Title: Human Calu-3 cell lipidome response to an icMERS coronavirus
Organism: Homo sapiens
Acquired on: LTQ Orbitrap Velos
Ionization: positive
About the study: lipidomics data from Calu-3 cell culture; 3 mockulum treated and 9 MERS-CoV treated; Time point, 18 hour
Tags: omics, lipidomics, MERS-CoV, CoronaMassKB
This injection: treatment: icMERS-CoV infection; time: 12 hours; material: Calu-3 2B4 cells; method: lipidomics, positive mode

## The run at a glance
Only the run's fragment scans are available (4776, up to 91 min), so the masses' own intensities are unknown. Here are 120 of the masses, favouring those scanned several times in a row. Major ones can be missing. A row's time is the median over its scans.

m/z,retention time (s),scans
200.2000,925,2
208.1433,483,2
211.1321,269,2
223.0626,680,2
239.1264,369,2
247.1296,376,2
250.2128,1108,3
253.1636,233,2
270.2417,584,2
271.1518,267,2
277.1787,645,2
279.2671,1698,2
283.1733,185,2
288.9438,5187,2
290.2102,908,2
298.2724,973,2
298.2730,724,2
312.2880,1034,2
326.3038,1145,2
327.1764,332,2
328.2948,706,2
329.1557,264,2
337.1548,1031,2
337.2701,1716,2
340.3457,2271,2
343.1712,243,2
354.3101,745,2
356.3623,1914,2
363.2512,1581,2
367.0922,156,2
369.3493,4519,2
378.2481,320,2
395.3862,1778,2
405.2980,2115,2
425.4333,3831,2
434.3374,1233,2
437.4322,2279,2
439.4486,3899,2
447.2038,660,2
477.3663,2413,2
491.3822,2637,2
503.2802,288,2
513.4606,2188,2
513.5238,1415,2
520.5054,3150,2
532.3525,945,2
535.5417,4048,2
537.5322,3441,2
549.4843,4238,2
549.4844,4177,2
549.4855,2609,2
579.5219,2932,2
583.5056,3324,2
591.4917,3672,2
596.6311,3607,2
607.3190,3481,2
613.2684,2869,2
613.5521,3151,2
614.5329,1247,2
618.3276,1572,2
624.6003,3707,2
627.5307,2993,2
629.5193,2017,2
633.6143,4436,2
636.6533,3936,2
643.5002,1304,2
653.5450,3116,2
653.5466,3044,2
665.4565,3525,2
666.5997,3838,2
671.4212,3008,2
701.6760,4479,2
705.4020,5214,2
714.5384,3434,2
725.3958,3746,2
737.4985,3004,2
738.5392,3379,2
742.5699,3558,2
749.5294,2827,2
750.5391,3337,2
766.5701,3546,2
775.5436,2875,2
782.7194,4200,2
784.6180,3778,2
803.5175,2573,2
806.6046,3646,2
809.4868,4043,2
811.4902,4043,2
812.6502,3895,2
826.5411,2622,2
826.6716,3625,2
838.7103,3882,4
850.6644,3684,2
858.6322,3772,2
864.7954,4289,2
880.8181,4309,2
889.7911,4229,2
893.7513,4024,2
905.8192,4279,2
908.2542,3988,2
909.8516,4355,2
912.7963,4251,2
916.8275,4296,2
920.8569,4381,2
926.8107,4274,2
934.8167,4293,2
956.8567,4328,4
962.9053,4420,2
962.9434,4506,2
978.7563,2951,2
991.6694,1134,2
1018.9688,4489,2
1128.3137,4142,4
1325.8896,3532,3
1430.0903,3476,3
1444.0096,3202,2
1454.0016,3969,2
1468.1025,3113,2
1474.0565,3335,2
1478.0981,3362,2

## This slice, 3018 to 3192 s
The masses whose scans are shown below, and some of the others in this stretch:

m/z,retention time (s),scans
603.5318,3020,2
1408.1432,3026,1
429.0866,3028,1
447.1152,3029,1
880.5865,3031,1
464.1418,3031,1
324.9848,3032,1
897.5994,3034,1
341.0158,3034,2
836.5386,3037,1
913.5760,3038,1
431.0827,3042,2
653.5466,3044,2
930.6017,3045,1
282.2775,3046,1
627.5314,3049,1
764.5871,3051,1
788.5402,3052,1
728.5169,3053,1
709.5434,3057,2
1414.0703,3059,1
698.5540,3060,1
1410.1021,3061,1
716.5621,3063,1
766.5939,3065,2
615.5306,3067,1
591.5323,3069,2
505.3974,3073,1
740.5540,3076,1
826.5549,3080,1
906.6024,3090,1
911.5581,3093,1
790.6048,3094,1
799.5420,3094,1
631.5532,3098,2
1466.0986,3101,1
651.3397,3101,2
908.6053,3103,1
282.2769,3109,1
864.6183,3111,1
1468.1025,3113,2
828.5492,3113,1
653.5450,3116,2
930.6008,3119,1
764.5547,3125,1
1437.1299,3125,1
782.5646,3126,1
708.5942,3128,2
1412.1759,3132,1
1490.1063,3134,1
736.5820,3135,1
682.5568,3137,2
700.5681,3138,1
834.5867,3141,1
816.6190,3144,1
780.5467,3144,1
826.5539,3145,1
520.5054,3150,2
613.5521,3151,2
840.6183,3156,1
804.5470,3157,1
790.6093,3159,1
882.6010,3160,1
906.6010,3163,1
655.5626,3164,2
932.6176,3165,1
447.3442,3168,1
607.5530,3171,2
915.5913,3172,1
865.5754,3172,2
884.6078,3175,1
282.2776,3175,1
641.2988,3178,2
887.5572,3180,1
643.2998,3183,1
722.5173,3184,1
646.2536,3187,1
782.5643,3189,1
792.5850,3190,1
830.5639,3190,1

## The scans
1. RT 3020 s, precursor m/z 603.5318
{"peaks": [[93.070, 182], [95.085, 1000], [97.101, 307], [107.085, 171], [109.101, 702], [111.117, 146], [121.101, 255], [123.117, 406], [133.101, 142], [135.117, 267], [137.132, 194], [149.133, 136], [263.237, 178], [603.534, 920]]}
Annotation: Ion C39H71O4+, likely [M+H-H2O]+ of C39H72O5; structure open. Estimated probability 0.92. Likely class: Glycerolipids.
Annotated peaks: 603.534 C39H71O4+ precursor; 263.237 C18H31O+; 149.133 C11H17+; 137.132 C10H17+; 135.117 C10H15+; 133.101 C10H13+; 123.117 C9H15+; 121.101 C9H13+; 111.117 C8H15+; 109.101 C8H13+; 107.085 C8H11+; 97.101 C7H13+; 95.085 C7H11+; 93.070 C7H9+

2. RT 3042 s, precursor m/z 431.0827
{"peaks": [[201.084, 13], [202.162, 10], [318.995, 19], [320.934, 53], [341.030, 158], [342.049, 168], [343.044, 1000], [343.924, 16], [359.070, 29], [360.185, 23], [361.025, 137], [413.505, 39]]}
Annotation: Tentative formulas, best first: C21H16N2NaO7+ 0.11. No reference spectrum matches.

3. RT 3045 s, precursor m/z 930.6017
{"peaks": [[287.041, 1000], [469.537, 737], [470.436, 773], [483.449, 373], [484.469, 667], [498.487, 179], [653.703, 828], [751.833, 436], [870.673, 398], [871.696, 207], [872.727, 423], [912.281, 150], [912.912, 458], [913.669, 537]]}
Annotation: Best ion formula, uncertain: C49H89NO13P+. Some main peaks are unassigned, so the spectrum may be mixed.

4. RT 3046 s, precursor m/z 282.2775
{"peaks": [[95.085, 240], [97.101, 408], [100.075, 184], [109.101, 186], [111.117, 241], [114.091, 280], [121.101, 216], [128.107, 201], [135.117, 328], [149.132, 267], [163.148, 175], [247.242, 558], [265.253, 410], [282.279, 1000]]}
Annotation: C18H35NO, seen as [M+H]+: FA 18:1 amide.
Annotated peaks: 282.279 C18H36NO+ precursor; 265.253 C18H33O+ (NH3 lost); 247.242 C18H31+ (H2O + NH3 lost); 149.132 C11H17+; 135.117 C10H15+; 128.107 C7H14NO+; 121.101 C9H13+; 114.091 C6H12NO+; 111.117 C8H15+; 109.101 C8H13+; 100.075 C5H10NO+; 97.101 C7H13+; 95.085 C7H11+

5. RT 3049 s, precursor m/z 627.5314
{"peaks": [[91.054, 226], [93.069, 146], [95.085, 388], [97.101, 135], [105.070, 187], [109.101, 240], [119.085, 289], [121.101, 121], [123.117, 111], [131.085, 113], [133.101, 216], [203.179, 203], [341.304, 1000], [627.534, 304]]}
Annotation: Best ion formula, uncertain: C41H71O4+.
Annotated peaks: 627.534 C41H71O4+ precursor; 341.304 C21H41O3+; 203.179 C15H23+; 133.101 C10H13+; 131.085 C10H11+; 123.117 C9H15+; 121.101 C9H13+; 119.085 C9H11+; 109.101 C8H13+; 105.070 C8H9+; 97.101 C7H13+; 95.085 C7H11+; 93.069 C7H9+; 91.054 C7H7+

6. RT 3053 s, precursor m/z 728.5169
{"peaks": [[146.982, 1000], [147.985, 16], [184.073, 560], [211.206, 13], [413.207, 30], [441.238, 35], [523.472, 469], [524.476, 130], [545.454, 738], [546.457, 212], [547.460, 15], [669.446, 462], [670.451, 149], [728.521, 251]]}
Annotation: Ion C38H76NNaO8P+, likely [M+Na]+ of C38H76NO8P; structure open. Estimated probability 0.73.
Annotated peaks: 728.521 C38H76NNaO8P+ precursor; 669.446 C35H67NaO8P+ (C3H9N lost); 523.472 C33H63O4+; 146.982 C2H5NaO4P+

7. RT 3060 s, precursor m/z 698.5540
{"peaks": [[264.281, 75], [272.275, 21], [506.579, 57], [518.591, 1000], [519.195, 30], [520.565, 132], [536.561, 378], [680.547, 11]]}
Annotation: Ion formula C40H76NO8+; adduct and structure open. This scan alone may not settle the call. Some main peaks are unassigned, so the spectrum may be mixed.

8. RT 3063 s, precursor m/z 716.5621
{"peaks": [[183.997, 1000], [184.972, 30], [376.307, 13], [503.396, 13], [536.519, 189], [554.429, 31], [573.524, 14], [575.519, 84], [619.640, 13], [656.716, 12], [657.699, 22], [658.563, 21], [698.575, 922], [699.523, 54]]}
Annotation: Best ion formula, uncertain: C40H78NO9+. This scan alone may not settle the call. Some main peaks are unassigned, so the spectrum may be mixed.

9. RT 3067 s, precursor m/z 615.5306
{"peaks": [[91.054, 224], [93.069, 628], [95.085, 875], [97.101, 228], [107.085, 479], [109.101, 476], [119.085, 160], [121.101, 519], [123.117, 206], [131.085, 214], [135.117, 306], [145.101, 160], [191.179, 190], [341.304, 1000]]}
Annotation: Best ion formula, uncertain: C40H71O4+. Estimated probability 0.87.
Annotated peaks: 341.304 C21H41O3+; 191.179 C14H23+; 145.101 C11H13+; 135.117 C10H15+; 131.085 C10H11+; 123.117 C9H15+; 121.101 C9H13+; 119.085 C9H11+; 109.101 C8H13+; 107.085 C8H11+; 97.101 C7H13+; 95.085 C7H11+; 93.069 C7H9+; 91.054 C7H7+

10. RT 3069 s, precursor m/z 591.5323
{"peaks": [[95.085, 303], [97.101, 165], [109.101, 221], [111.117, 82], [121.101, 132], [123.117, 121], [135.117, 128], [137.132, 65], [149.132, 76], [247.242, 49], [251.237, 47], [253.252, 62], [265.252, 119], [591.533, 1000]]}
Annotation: Ion formula C38H71O4+; adduct and structure open. Estimated probability 1.00.
Annotated peaks: 591.533 C38H71O4+ precursor; 265.252 C18H33O+; 253.252 C17H33O+; 251.237 C17H31O+; 247.242 C18H31+; 149.132 C11H17+; 137.132 C10H17+; 135.117 C10H15+; 123.117 C9H15+; 121.101 C9H13+; 111.117 C8H15+; 109.101 C8H13+; 97.101 C7H13+; 95.085 C7H11+

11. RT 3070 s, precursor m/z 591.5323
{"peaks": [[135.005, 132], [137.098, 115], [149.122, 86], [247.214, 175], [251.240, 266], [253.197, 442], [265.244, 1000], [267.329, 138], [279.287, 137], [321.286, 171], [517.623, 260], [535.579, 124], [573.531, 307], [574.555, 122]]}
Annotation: Best ion formula, uncertain: C38H71O4+. This scan alone may not settle the call.

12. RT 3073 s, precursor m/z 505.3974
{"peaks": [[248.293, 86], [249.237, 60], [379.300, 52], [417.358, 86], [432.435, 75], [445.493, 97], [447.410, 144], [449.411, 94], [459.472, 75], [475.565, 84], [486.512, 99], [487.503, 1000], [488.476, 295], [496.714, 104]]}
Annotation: Ion formula C30H53N2O4+; adduct and structure open. This scan alone may not settle the call.

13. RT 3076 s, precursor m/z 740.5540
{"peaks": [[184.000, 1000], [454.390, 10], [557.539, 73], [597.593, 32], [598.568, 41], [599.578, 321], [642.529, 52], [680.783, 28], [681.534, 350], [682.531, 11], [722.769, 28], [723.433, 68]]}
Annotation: Best ion formula, uncertain: C42H79NO7P+. This scan alone may not settle the call. Estimated probability 0.71.
Annotated peaks: 599.578 C41H75O2+; 184.000 C3H7NO6P+

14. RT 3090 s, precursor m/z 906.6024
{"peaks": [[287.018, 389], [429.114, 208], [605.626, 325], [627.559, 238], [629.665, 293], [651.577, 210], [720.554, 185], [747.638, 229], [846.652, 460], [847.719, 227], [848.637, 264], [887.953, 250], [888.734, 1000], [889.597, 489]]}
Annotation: Best ion formula, uncertain: C47H89NO13P+. This scan alone may not settle the call.

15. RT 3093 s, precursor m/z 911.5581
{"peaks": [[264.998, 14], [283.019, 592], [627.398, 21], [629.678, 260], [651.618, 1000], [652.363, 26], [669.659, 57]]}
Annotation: Best ion formula, uncertain: C47H85NaO13P+.

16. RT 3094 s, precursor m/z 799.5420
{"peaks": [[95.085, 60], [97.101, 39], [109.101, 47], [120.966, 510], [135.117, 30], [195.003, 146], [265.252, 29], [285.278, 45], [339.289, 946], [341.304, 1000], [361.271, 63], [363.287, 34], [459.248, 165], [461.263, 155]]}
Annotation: Best ion formula, uncertain: C42H81NaO10P+.
Annotated peaks: 461.263 C21H43NaO7P+; 459.248 C21H41NaO7P+; 361.271 C21H38NaO3+; 341.304 C21H41O3+; 339.289 C21H39O3+; 285.278 C18H37O2+; 195.003 C3H9NaO6P+; 109.101 C8H13+; 95.085 C7H11+

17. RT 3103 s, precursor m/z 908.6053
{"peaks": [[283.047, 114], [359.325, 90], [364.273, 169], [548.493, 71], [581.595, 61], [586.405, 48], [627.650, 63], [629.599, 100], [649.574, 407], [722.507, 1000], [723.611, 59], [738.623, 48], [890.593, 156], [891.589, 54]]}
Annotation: Best ion formula, uncertain: C50H86NO13+. Estimated probability 0.53.
Annotated peaks: 723.611 C44H83O7+; 722.507 C37H72NO12+; 649.574 C41H77O5+; 629.599 C46H77+; 283.047 C15H9NO5+•

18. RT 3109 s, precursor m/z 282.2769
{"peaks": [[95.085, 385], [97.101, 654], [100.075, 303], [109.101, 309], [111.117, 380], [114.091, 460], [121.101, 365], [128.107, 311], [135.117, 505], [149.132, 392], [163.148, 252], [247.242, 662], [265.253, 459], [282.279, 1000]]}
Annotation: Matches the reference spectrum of FA 18:1 amide: C18H35NO, ion [M+H]+.
Annotated peaks: 282.279 C18H36NO+ precursor; 265.253 C18H33O+ (NH3 lost); 247.242 C18H31+ (H2O + NH3 lost); 149.132 C11H17+; 135.117 C10H15+; 128.107 C7H14NO+; 121.101 C9H13+; 114.091 C6H12NO+; 111.117 C8H15+; 109.101 C8H13+; 100.075 C5H10NO+; 97.101 C7H13+; 95.085 C7H11+

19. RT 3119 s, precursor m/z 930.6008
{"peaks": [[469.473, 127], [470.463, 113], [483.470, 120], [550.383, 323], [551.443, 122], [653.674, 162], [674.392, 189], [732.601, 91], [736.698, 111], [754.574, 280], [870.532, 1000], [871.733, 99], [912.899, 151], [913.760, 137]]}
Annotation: Best ion formula, uncertain: C49H89NO13P+. This scan alone may not settle the call.

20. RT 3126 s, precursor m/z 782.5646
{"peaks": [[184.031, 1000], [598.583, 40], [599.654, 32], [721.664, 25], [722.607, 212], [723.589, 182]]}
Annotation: Probably PC 36:4, C44H80NO8P, as [M+H]+. This scan alone may not settle the call. Estimated probability 0.75.

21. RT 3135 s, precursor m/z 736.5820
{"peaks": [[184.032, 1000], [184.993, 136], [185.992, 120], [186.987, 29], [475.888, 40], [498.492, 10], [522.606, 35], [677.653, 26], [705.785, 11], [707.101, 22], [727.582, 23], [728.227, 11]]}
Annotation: Best ion formula, uncertain: C40H83NO8P+. This scan alone may not settle the call.

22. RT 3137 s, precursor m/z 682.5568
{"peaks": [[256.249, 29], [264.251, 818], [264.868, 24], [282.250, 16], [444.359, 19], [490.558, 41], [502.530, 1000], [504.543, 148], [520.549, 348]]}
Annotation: Reads as inorganic or metal-containing ion. Estimated probability 0.80.

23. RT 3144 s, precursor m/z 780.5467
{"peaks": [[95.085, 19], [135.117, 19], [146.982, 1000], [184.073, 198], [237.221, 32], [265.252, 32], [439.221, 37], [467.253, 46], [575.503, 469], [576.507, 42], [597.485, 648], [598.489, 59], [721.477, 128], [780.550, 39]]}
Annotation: Ion C42H80NNaO8P+, likely [M+Na]+ of C42H80NO8P; structure open. Estimated probability 0.82.
Annotated peaks: 780.550 C42H80NNaO8P+ precursor; 721.477 C39H71NaO8P+ (C3H9N lost); 575.503 C37H67O4+; 467.253 C23H41NaO6P+; 146.982 C2H5NaO4P+

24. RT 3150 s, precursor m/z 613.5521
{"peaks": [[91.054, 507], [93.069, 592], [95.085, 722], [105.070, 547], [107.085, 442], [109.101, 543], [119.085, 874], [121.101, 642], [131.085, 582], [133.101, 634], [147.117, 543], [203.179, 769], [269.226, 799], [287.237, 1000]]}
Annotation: Best ion formula, uncertain: C41H73O3+. Estimated probability 0.68.
Annotated peaks: 287.237 C20H31O+; 269.226 C20H29+; 203.179 C15H23+; 147.117 C11H15+; 133.101 C10H13+; 131.085 C10H11+; 121.101 C9H13+; 119.085 C9H11+; 109.101 C8H13+; 107.085 C8H11+; 105.070 C8H9+; 95.085 C7H11+; 93.069 C7H9+; 91.054 C7H7+
Ranked candidates for C41H72O3 [M+H]+: 9% CCCCCC=CCC=CCC=CCC=CCCCC(=O)OC(=O)CCCCCCCCCCCCCCCCCCCC (in silico); 3% CCCCCC=CCC=CCC=CCC=CCCCC(=O)OCC(=O)CCCCCCCCCCCCCCCCCCC (in silico); 3% CCCCCC=CCC=CCC=CCC=CCCCC(=O)OCCCCCCCCCCCCCCCCCCCCC=O (in silico); 85% not listed

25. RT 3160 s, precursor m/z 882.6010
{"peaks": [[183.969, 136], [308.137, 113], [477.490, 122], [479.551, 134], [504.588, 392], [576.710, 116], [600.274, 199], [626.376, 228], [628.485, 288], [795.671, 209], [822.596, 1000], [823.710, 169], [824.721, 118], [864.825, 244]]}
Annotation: Best ion formula, uncertain: C45H89NO13P+. Another ion of the same compound would help confirm this.

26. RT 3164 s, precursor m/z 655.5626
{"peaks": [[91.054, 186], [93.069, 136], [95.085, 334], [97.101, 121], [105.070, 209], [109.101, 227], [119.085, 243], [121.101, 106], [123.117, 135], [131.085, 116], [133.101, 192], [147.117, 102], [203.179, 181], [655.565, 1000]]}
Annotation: Ion C43H75O4+, likely [M+H-H2O]+ of C43H76O5; structure open. Estimated probability 0.97.
Annotated peaks: 655.565 C43H75O4+ precursor; 203.179 C15H23+; 147.117 C11H15+; 133.101 C10H13+; 131.085 C10H11+; 123.117 C9H15+; 121.101 C9H13+; 119.085 C9H11+; 109.101 C8H13+; 105.070 C8H9+; 97.101 C7H13+; 95.085 C7H11+; 93.069 C7H9+; 91.054 C7H7+

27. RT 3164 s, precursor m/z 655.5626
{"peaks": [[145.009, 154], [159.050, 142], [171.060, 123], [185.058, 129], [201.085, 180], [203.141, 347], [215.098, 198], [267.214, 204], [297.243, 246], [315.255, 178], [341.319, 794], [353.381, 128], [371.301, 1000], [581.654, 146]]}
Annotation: Ion formula C43H75O4+; adduct and structure open. This scan alone may not settle the call. Some main peaks are unassigned, so the spectrum may be mixed.

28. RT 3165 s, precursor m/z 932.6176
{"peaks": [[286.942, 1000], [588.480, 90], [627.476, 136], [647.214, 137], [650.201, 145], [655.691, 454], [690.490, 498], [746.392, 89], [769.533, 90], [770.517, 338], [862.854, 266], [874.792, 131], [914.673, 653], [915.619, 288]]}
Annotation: Best ion formula, uncertain: C49H91NO13P+. Estimated probability 0.56.
Annotated peaks: 915.619 C49H90NO12P+•; 770.517 C38H77NO12P+; 627.476 C36H68O6P+; 588.480 C33H66NO7+; 286.942 C5H4O12P+

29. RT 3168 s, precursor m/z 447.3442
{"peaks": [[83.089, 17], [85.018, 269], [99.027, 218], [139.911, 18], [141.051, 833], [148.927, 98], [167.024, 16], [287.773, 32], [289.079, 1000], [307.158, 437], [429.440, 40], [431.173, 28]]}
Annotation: Best ion formula, uncertain: C28H47O4+. This scan alone may not settle the call. Some main peaks are unassigned, so the spectrum may be mixed.

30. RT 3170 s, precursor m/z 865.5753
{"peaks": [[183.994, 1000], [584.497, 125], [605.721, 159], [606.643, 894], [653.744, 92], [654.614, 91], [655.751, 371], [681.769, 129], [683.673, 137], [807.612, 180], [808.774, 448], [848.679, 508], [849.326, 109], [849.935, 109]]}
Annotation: Best ion formula, uncertain: C45H86O13P+. Another ion of the same compound would help confirm this. Some main peaks are unassigned, so the spectrum may be mixed.

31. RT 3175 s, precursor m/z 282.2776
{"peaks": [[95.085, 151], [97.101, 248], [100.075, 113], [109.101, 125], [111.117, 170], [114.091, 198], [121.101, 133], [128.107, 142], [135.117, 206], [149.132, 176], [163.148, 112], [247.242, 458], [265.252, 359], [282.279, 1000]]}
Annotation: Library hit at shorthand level: FA 18:1 amide | C18H35NO | [M+H]+.
Annotated peaks: 282.279 C18H36NO+ precursor; 265.252 C18H33O+ (NH3 lost); 247.242 C18H31+ (H2O + NH3 lost); 149.132 C11H17+; 135.117 C10H15+; 128.107 C7H14NO+; 121.101 C9H13+; 114.091 C6H12NO+; 111.117 C8H15+; 109.101 C8H13+; 100.075 C5H10NO+; 97.101 C7H13+; 95.085 C7H11+

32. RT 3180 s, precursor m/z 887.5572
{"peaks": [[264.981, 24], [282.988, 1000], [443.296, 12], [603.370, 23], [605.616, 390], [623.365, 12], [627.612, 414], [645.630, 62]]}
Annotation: Best ion formula, uncertain: C45H85NaO13P+. This scan alone may not settle the call.

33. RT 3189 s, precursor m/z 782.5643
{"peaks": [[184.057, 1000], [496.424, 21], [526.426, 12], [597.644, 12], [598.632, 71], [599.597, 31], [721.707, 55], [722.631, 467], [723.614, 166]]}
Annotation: Ion formula C44H81NO8P+; adduct and structure open. This scan alone may not settle the call.

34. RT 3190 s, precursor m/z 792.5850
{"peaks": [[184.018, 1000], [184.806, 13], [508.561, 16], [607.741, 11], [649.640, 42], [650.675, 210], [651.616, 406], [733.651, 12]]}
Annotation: Best ion formula, uncertain: C46H83NO7P+. Some main peaks are unassigned, so the spectrum may be mixed.

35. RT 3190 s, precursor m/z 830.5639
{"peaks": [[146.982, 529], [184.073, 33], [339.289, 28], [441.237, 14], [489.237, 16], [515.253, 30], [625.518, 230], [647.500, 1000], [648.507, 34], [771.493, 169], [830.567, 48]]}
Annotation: Ion C46H82NNaO8P+, likely [M+Na]+ of C46H82NO8P; structure open. Estimated probability 0.78.
Annotated peaks: 830.567 C46H82NNaO8P+ precursor; 771.493 C43H73NaO8P+ (C3H9N lost); 146.982 C2H5NaO4P+

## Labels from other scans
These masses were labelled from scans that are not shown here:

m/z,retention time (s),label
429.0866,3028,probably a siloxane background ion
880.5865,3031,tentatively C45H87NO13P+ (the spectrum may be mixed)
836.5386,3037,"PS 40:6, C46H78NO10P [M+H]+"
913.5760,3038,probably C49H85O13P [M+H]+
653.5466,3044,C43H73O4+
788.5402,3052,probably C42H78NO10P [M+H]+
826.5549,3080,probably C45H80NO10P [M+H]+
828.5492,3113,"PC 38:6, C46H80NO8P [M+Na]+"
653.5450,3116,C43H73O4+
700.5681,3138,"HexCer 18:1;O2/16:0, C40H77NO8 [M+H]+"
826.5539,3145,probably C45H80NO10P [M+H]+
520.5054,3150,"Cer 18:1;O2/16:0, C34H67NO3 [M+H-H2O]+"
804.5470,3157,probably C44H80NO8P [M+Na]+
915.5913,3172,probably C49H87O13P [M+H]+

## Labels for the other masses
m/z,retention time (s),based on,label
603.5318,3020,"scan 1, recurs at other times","probably C39H72O5 [M+H-H2O]+ (perhaps background, or a peak's tail)"
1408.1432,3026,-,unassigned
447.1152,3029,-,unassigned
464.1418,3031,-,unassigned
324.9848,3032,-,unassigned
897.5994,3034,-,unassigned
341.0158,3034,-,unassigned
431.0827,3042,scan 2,unassigned
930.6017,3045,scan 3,tentatively C49H89NO13P+ (the spectrum may be mixed)
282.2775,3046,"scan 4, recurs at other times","putatively FA 18:1 amide, C18H35NO [M+H]+, usually a lab contaminant (perhaps background, or a peak's tail)"
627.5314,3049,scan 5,tentatively C41H71O4+
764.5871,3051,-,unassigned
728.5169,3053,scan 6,probably C38H76NO8P [M+Na]+
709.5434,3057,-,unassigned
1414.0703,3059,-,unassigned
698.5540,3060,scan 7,probably C40H76NO8+ (the spectrum may be mixed)
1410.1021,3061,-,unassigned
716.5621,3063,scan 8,tentatively C40H78NO9+ (the spectrum may be mixed)
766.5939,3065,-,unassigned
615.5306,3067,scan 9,tentatively C40H71O4+
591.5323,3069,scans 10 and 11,C38H71O4+
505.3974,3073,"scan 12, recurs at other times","probably C30H53N2O4+ (perhaps background, or a peak's tail)"
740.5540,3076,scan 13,tentatively C42H79NO7P+
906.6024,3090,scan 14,tentatively C47H89NO13P+
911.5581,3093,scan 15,tentatively C47H85NaO13P+
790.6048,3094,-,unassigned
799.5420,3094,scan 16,tentatively C42H81NaO10P+
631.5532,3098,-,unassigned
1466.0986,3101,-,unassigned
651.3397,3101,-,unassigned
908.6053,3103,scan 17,tentatively C50H86NO13+
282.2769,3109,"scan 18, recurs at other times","putatively FA 18:1 amide, C18H35NO [M+H]+, usually a lab contaminant (perhaps background, or a peak's tail)"
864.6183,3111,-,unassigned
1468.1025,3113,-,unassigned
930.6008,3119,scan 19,tentatively C49H89NO13P+
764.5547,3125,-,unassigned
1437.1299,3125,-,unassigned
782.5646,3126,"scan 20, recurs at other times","likely PC 36:4, C44H80NO8P [M+H]+ (perhaps background, or a peak's tail)"
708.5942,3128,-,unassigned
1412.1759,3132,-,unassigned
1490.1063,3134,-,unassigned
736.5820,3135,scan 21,tentatively C40H83NO8P+
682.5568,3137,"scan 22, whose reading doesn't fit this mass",unassigned
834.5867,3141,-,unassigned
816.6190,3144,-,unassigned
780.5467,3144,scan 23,probably C42H80NO8P [M+Na]+
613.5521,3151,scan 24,tentatively C41H73O3+
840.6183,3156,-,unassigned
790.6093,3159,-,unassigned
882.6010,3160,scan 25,tentatively C45H89NO13P+
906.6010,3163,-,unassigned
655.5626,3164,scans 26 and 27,probably C43H76O5 [M+H-H2O]+
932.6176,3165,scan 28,tentatively C49H91NO13P+
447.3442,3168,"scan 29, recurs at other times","tentatively C28H47O4+ (the spectrum may be mixed) (perhaps background, or a peak's tail)"
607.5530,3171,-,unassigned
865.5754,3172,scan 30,tentatively C45H86O13P+ (the spectrum may be mixed)
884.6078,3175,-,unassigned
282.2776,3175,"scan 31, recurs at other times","putatively FA 18:1 amide, C18H35NO [M+H]+, usually a lab contaminant (perhaps background, or a peak's tail)"
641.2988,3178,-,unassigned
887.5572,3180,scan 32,tentatively C45H85NaO13P+
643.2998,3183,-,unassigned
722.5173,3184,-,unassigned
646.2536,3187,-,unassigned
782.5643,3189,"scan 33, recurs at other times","probably C44H81NO8P+ (perhaps background, or a peak's tail)"
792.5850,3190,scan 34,tentatively C46H83NO7P+ (the spectrum may be mixed)
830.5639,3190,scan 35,probably C46H82NO8P [M+Na]+